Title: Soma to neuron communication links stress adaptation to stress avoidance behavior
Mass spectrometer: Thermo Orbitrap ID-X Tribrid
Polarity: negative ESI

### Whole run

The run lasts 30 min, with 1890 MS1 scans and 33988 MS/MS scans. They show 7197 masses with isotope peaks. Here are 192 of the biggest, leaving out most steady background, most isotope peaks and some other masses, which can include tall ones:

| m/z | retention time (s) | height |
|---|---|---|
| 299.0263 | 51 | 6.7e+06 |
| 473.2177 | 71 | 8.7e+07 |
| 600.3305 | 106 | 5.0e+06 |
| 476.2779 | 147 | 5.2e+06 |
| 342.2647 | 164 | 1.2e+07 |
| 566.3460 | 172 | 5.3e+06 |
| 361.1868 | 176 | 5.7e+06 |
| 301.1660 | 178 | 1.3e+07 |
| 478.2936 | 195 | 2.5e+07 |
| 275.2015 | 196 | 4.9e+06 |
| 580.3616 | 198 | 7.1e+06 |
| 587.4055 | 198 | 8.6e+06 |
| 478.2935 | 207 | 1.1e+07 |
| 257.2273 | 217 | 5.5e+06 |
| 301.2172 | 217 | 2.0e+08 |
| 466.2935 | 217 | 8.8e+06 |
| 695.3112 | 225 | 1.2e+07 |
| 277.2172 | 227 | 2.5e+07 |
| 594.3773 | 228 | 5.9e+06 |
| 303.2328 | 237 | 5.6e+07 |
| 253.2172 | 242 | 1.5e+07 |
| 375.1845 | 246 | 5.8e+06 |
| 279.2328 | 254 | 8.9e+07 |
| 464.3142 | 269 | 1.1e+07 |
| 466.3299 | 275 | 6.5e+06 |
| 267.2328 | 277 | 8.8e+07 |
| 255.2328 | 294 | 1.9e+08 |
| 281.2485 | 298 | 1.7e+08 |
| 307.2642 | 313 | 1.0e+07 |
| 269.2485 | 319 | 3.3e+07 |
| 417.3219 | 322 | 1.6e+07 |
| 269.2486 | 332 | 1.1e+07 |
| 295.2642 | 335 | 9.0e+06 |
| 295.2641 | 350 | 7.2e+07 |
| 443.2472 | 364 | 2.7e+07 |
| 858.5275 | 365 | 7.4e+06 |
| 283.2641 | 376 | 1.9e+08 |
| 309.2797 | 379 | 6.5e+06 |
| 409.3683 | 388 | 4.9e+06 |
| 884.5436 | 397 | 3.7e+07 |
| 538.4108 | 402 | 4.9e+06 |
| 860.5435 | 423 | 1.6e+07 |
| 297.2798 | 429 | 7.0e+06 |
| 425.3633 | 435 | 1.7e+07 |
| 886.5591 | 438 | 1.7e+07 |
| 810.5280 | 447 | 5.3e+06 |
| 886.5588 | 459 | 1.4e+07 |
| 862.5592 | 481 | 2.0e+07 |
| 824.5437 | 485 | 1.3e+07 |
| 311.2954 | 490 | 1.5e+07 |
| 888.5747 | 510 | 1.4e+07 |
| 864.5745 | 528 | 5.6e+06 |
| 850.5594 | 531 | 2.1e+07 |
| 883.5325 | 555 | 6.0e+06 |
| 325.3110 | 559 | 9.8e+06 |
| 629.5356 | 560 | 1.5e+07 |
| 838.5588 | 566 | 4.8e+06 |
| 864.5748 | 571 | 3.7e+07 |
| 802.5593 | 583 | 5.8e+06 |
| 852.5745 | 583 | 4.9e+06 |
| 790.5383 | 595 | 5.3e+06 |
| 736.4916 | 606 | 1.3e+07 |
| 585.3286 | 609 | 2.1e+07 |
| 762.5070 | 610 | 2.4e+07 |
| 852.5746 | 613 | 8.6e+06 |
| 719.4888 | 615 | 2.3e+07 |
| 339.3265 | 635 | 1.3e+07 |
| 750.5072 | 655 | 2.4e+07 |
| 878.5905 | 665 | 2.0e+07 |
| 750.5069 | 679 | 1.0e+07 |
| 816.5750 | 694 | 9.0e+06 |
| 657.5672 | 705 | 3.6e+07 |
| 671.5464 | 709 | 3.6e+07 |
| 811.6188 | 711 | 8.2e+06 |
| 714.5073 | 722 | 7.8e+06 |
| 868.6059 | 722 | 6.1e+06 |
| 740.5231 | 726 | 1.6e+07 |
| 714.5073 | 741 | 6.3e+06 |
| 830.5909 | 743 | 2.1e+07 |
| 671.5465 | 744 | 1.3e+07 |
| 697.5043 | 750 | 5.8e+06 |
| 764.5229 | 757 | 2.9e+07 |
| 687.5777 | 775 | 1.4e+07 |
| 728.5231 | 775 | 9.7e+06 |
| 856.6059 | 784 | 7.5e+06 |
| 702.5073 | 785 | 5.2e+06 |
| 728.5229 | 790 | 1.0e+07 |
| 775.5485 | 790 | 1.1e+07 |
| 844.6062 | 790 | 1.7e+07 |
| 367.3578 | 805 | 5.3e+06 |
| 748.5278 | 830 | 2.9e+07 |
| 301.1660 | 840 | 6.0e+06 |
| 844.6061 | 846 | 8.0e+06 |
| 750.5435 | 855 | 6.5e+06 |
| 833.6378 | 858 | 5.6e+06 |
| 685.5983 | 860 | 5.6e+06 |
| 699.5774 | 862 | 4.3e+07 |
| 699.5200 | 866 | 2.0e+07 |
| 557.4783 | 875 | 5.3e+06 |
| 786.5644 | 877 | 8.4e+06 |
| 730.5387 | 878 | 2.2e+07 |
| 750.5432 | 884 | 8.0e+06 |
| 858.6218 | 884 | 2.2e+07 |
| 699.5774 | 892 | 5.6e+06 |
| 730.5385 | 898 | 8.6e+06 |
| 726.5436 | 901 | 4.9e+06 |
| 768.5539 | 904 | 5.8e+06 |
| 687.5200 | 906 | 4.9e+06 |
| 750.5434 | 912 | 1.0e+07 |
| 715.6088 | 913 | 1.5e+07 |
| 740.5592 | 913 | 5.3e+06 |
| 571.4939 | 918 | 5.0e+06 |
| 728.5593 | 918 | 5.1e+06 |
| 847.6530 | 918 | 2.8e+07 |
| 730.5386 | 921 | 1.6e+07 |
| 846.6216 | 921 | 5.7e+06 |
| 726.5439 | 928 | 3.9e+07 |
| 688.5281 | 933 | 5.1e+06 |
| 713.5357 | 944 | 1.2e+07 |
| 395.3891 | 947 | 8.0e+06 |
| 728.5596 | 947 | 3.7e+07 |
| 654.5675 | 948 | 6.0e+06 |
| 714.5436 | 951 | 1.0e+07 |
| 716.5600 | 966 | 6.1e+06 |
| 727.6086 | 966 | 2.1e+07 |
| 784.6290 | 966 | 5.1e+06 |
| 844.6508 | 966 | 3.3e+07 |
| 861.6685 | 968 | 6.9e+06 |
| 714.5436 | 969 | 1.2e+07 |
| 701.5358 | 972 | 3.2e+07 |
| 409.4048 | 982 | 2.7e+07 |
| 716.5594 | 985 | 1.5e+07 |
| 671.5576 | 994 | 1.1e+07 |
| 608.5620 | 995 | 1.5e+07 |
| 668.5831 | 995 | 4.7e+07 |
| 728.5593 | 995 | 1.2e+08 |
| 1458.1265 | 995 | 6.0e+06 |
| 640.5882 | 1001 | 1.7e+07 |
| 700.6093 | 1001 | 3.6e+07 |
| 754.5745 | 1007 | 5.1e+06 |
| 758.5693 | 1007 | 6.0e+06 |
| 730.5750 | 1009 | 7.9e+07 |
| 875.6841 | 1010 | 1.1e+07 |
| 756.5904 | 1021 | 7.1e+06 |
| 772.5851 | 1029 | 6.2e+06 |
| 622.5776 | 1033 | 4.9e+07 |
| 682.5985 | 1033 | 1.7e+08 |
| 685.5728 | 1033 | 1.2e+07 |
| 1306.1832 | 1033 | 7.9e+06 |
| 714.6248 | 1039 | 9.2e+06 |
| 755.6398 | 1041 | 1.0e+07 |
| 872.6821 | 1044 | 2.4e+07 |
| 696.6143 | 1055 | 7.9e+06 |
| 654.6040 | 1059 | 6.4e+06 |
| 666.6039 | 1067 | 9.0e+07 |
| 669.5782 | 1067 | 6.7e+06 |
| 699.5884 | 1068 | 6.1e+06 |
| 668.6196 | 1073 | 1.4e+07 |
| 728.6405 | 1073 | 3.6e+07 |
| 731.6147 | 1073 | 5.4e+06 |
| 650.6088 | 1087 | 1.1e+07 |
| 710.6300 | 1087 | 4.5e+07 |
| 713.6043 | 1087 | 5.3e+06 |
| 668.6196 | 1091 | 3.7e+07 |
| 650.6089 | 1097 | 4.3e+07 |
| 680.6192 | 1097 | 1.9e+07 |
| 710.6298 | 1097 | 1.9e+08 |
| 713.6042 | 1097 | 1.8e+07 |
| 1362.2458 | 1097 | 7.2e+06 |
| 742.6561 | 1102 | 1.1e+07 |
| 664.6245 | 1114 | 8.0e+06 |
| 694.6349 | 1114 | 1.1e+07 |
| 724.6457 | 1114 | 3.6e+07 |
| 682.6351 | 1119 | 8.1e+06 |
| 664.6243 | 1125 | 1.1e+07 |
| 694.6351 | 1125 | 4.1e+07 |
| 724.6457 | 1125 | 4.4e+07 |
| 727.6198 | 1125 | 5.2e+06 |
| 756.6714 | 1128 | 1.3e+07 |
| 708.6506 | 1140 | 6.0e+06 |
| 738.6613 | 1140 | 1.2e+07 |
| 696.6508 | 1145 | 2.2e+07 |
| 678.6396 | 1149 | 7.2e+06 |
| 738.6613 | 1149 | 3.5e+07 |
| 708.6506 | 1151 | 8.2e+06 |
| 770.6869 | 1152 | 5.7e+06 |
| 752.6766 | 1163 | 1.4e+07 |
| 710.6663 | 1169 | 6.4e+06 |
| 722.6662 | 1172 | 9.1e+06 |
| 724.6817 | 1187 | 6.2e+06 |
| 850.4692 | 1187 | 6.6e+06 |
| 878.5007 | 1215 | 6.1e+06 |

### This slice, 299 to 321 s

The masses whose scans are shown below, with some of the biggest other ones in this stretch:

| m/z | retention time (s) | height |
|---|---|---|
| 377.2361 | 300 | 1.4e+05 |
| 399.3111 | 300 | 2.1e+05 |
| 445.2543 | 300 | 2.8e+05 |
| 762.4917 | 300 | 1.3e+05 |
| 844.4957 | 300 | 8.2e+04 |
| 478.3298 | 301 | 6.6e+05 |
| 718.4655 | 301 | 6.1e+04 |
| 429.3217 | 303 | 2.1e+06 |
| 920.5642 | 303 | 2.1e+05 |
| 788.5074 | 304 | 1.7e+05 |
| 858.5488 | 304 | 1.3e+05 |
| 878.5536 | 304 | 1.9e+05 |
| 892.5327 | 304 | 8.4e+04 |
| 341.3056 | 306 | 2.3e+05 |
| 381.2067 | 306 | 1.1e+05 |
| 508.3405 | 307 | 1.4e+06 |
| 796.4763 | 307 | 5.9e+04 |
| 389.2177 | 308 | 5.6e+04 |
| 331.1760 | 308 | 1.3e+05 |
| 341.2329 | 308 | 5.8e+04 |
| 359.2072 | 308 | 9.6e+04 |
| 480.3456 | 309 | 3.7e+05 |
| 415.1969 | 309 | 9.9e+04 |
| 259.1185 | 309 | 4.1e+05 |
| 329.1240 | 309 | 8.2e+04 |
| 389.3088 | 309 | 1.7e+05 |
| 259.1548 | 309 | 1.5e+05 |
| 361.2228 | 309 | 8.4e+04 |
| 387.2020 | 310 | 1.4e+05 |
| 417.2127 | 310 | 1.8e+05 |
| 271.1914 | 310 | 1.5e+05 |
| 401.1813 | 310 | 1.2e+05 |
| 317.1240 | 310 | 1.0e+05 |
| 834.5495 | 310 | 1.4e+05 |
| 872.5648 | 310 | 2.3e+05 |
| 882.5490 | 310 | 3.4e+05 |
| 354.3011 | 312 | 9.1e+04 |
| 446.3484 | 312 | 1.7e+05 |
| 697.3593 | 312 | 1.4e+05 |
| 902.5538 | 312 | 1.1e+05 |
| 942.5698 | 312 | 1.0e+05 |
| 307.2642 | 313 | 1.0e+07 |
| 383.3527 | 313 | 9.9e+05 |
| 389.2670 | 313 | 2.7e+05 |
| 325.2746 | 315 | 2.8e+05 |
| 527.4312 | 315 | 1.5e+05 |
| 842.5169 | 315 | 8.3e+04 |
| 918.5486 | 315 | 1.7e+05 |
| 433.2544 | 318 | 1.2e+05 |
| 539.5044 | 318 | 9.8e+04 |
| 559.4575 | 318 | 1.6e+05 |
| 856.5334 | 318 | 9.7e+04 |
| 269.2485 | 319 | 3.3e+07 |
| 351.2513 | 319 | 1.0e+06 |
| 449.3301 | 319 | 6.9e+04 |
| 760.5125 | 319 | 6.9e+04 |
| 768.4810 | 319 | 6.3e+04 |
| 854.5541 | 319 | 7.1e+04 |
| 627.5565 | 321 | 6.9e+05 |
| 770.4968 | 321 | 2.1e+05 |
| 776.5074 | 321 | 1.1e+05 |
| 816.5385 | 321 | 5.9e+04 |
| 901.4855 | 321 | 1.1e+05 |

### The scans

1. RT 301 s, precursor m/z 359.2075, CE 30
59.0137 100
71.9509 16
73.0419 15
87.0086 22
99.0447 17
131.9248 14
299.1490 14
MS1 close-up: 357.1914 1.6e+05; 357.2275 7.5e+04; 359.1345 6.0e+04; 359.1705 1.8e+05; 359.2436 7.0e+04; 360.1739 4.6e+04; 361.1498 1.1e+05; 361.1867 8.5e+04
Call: The ion is C18H31O7-. (p = 0.96).
Annotated peaks: 59.0137: C2H3O2-; 87.0086: C3H3O3-; 99.0447: C5H7O2-; 299.1490: C15H23O6-

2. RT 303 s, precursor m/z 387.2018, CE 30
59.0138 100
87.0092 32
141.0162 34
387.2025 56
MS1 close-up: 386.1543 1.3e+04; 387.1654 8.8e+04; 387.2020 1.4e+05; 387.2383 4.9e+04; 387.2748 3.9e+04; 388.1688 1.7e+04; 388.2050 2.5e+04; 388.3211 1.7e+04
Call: Tentative composition C19H31O8-. (p = 0.57) The spectrum may be mixed.
Annotated peaks: 59.0138: C2H3O2-; 87.0092: C3H3O3-; 387.2025: C19H31O8- precursor

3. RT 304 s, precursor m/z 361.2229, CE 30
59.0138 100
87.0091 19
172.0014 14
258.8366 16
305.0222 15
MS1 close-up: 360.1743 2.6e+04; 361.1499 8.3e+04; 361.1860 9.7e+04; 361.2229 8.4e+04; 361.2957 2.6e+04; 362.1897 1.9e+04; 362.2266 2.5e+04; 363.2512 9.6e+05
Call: Tentative composition C18H33O7-. (p = 0.83) The spectrum may be mixed.
Annotated peaks: 59.0138: C2H3O2-; 87.0091: C3H3O3-

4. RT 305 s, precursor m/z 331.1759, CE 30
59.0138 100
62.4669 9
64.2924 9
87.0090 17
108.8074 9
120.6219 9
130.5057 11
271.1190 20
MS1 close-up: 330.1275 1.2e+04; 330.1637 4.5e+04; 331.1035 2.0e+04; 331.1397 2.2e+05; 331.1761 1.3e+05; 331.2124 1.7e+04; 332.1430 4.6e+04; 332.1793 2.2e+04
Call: The ion is C16H27O7-. (p = 0.98) The spectrum may be mixed.
Annotated peaks: 59.0138: C2H3O2-; 87.0090: C3H3O3-; 271.1190: C13H19O6-

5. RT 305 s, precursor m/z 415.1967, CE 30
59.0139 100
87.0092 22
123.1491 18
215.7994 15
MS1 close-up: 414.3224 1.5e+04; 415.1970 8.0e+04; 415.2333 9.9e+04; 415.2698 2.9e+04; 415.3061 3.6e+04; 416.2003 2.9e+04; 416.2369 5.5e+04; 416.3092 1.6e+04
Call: The ion is C20H31O9-. (p = 0.90).
Annotated peaks: 59.0139: C2H3O2-; 87.0092: C3H3O3-

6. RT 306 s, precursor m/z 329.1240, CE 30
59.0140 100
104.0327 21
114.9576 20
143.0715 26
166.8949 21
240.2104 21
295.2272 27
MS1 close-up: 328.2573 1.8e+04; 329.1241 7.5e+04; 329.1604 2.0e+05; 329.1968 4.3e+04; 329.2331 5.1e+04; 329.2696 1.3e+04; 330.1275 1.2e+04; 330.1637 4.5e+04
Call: Tentative composition C15H21O8-. This scan alone may not settle the call. (p = 0.86) The spectrum may be mixed.
Annotated peaks: 59.0140: C2H3O2-; 143.0715: C7H11O3-

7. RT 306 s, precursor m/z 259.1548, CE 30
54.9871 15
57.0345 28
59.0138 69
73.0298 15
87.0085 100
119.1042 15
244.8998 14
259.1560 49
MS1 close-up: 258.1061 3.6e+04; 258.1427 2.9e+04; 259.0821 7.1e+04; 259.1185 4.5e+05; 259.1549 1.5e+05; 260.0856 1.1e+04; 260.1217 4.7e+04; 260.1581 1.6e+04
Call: The ion is C13H23O5-. (p = 1.00).
Annotated peaks: 57.0345: C3H5O-; 59.0138: C2H3O2-; 73.0298: C3H5O2-; 87.0085: C3H3O3-; 259.1560: C13H23O5- precursor

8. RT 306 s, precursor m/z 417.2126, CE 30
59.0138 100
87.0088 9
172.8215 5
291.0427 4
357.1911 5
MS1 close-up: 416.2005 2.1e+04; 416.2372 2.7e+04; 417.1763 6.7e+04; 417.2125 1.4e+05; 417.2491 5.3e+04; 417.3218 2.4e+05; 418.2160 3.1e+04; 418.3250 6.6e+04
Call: The ion is C20H33O9-. (p = 0.98).
Annotated peaks: 59.0138: C2H3O2-; 87.0088: C3H3O3-; 357.1911: C18H29O7-

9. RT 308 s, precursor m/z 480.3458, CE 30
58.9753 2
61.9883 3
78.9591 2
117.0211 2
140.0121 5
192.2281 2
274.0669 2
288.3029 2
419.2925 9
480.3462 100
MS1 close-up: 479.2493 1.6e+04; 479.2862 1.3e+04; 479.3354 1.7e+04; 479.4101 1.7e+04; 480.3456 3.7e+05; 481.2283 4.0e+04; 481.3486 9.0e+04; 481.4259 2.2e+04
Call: Tentative composition C24H51NO6P-. (p = 0.89).
Annotated peaks: 78.9591: O3P-; 140.0121: C2H7NO4P-; 419.2925: C22H44O5P-; 480.3462: C24H51NO6P- precursor

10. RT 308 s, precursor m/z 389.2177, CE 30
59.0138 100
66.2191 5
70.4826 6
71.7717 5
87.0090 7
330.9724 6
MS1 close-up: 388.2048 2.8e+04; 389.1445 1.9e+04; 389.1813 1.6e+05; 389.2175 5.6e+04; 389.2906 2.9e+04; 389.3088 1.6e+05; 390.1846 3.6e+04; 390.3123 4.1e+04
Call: The ion is C19H33O8-. (p = 0.95) The spectrum may be mixed.
Annotated peaks: 59.0138: C2H3O2-; 87.0090: C3H3O3-

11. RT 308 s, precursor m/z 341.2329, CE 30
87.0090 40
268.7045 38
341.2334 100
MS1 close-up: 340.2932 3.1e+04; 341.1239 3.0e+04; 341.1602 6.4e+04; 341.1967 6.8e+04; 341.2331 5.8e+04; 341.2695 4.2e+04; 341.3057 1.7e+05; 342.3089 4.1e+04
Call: The ion is C19H33O5-. This scan alone may not settle the call. (p = 0.94) The spectrum may be mixed.
Annotated peaks: 87.0090: C3H3O3-; 341.2334: C19H33O5- precursor

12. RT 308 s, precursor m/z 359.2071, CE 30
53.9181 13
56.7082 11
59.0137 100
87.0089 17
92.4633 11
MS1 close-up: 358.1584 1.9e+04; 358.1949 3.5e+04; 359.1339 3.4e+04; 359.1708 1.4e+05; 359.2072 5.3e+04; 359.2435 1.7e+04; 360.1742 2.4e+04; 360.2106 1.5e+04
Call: The ion is C18H31O7-. (p = 0.98) The spectrum may be mixed.
Annotated peaks: 59.0137: C2H3O2-; 87.0089: C3H3O3-

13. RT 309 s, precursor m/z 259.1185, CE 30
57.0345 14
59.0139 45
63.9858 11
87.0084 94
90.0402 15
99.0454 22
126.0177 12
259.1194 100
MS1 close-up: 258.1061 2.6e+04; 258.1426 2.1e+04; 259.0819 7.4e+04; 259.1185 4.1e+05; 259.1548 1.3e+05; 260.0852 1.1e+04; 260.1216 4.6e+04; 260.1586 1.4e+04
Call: The ion is C12H19O6-. (p = 1.00).
Annotated peaks: 57.0345: C3H5O-; 59.0139: C2H3O2-; 87.0084: C3H3O3-; 99.0454: C5H7O2-; 259.1194: C12H19O6- precursor

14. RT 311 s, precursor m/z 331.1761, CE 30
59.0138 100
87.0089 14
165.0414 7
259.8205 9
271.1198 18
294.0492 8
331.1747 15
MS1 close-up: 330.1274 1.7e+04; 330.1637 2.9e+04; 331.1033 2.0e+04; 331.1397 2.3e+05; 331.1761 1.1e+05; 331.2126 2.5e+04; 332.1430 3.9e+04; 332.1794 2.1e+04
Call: The ion is C16H27O7-. (p = 0.98).
Annotated peaks: 59.0138: C2H3O2-; 87.0089: C3H3O3-; 165.0414: C5H9O6-; 331.1747: C16H27O7- precursor

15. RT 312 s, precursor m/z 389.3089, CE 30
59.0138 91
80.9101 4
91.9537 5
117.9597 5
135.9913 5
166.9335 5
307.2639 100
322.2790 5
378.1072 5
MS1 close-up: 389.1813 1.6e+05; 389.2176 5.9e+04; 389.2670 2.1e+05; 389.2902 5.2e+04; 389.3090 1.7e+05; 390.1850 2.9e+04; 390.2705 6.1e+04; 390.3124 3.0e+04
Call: Formula candidates: C22H45O3S-, score 0.59. If right, neutral C22H46O3S, [M-H]-. If C22H45O3S-: fragment formulas: 307.2639 C20H35O2-, 59.0138 C2H3O2-. The spectrum may be mixed.

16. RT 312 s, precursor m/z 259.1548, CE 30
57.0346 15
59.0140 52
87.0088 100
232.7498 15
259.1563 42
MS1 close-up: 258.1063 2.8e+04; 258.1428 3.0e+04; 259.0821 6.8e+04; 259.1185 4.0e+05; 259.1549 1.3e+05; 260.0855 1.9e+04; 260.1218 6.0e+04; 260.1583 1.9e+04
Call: The ion is C13H23O5-. (p = 0.99).
Annotated peaks: 57.0346: C3H5O-; 59.0140: C2H3O2-; 87.0088: C3H3O3-; 259.1563: C13H23O5- precursor

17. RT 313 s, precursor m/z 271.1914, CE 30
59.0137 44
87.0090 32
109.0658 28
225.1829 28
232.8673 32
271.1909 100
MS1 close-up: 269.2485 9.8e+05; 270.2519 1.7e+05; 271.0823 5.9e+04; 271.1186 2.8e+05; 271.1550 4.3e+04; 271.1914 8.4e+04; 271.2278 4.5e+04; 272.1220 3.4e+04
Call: The ion is C15H27O4-. (p = 0.93).
Annotated peaks: 59.0137: C2H3O2-; 87.0090: C3H3O3-; 109.0658: C7H9O-; 271.1909: C15H27O4- precursor

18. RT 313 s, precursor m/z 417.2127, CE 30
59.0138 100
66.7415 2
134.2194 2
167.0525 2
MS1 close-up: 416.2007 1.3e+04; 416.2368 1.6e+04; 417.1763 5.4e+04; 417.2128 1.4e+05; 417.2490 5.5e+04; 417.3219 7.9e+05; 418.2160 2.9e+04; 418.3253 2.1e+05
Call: Tentative composition C20H33O9-. This scan alone may not settle the call. (p = 0.89) The spectrum may be mixed.
Annotated peaks: 59.0138: C2H3O2-

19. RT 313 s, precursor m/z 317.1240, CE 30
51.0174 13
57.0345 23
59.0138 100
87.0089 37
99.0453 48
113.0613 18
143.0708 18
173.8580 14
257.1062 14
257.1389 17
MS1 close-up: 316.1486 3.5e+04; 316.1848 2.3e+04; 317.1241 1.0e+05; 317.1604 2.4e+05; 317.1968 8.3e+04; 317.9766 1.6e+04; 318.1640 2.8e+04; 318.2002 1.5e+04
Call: Tentative composition C14H21O8-. (p = 0.57) The spectrum may be mixed.
Annotated peaks: 57.0345: C3H5O-; 59.0138: C2H3O2-; 87.0089: C3H3O3-; 99.0453: C5H7O2-; 113.0613: C6H9O2-; 143.0708: C7H11O3-

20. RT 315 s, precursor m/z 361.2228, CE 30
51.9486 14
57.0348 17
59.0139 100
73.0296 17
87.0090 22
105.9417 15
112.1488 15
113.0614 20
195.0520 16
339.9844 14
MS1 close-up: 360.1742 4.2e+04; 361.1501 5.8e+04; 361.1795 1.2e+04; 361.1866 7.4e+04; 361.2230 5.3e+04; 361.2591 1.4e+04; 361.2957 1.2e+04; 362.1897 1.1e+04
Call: The ion is C18H33O7-. (p = 0.99).
Annotated peaks: 57.0348: C3H5O-; 59.0139: C2H3O2-; 73.0296: C3H5O2-; 87.0090: C3H3O3-; 113.0614: C6H9O2-

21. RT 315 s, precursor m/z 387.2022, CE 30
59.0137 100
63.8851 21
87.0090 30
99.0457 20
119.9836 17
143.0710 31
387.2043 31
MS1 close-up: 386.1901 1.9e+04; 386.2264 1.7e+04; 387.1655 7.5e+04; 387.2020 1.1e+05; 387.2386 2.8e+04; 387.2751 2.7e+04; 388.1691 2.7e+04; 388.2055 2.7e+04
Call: The ion is C19H31O8-. (p = 0.99).
Annotated peaks: 59.0137: C2H3O2-; 87.0090: C3H3O3-; 99.0457: C5H7O2-; 143.0710: C7H11O3-; 387.2043: C19H31O8- precursor

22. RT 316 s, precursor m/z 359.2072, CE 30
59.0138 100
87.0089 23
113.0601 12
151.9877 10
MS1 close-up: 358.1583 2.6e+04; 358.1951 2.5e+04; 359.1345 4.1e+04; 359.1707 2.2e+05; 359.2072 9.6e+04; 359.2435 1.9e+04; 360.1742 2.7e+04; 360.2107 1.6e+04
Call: The ion is C18H31O7-. (p = 0.98).
Annotated peaks: 59.0138: C2H3O2-; 87.0089: C3H3O3-; 113.0601: C6H9O2-

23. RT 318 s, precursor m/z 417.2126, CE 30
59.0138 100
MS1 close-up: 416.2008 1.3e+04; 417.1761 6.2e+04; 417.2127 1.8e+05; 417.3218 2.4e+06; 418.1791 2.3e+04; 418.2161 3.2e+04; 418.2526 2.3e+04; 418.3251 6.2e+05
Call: The ion is C20H33O9-. This scan alone may not settle the call. (p = 0.95) The spectrum may be mixed.
Annotated peaks: 59.0138: C2H3O2-

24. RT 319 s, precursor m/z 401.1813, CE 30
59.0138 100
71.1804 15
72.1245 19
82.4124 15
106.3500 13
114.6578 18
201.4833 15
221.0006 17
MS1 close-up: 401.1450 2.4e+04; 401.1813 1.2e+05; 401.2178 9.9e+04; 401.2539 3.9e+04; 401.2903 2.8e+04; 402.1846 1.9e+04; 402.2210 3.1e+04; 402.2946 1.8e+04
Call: The ion is C19H29O9-. This scan alone may not settle the call. Some main peaks are unassigned, so the spectrum may be mixed. The spectrum may be mixed.

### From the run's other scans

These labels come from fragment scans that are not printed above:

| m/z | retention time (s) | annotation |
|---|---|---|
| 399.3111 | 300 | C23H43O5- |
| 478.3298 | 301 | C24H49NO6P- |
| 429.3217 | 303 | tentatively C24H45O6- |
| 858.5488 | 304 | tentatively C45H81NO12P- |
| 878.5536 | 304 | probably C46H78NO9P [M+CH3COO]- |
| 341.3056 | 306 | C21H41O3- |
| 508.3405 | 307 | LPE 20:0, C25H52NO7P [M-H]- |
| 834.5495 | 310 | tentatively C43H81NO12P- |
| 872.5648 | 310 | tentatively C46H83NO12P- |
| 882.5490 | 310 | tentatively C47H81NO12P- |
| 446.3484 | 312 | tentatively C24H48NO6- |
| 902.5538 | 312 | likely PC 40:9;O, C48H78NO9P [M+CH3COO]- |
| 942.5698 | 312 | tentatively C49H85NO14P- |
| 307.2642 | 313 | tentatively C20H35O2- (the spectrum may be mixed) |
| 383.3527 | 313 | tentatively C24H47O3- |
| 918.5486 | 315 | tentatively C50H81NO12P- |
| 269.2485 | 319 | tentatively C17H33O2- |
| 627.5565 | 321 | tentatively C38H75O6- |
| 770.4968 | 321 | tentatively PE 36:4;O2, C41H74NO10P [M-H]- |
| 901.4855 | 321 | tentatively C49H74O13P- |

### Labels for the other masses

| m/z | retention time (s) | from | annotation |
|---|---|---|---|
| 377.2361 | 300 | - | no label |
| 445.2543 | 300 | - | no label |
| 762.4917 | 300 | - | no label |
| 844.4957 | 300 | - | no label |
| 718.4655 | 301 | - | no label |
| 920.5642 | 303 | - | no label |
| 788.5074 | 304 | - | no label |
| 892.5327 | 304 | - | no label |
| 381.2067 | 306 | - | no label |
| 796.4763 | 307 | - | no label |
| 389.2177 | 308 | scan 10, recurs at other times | C19H33O8- (the spectrum may be mixed) (perhaps background, or a peak's tail) |
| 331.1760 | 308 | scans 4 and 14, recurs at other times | C16H27O7- (the spectrum may be mixed) (perhaps background, or a peak's tail) |
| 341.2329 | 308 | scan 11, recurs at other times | probably C19H33O5- (the spectrum may be mixed) (perhaps background, or a peak's tail) |
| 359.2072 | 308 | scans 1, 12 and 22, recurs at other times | C18H31O7- (perhaps background, or a peak's tail) |
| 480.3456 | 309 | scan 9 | tentatively C24H51NO6P- |
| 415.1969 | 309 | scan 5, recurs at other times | C20H31O9- (perhaps background, or a peak's tail) |
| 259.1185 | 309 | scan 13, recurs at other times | C12H19O6- (perhaps background, or a peak's tail) |
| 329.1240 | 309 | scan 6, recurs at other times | tentatively C15H21O8- (the spectrum may be mixed) (perhaps background, or a peak's tail) |
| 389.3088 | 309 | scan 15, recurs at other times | no label (perhaps background, or a peak's tail) |
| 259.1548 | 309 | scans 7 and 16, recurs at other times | C13H23O5- (perhaps background, or a peak's tail) |
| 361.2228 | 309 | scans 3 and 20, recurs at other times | tentatively C18H33O7- (the spectrum may be mixed) (perhaps background, or a peak's tail) |
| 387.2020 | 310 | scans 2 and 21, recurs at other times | tentatively C19H31O8- (the spectrum may be mixed) (perhaps background, or a peak's tail) |
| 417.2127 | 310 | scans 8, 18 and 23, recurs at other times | C20H33O9- (perhaps background, or a peak's tail) |
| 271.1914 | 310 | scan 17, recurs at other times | C15H27O4- (perhaps background, or a peak's tail) |
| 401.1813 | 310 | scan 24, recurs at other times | probably C19H29O9- (the spectrum may be mixed) (perhaps background, or a peak's tail) |
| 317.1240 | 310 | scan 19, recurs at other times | tentatively C14H21O8- (the spectrum may be mixed) (perhaps background, or a peak's tail) |
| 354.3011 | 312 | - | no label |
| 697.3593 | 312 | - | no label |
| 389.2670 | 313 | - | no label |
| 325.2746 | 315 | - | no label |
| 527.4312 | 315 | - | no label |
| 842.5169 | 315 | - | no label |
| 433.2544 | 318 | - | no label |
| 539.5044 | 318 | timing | probably [2M-H]- of the molecule that gives 269.2485 (tentatively C17H34O2) |
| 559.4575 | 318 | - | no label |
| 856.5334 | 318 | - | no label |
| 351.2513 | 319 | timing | probably [M-H+CH3COONa]- of the molecule that gives 269.2485 (tentatively C17H34O2) |
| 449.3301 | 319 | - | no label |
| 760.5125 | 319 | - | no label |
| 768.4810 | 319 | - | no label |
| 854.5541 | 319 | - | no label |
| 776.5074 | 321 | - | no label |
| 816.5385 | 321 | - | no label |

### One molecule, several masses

- At 319 s, 3 masses probably come from one molecule, C17H34O2: 269.2485 [M-H]-, 351.2513 [M-H+CH3COONa]- and 539.5044 [2M-H]-.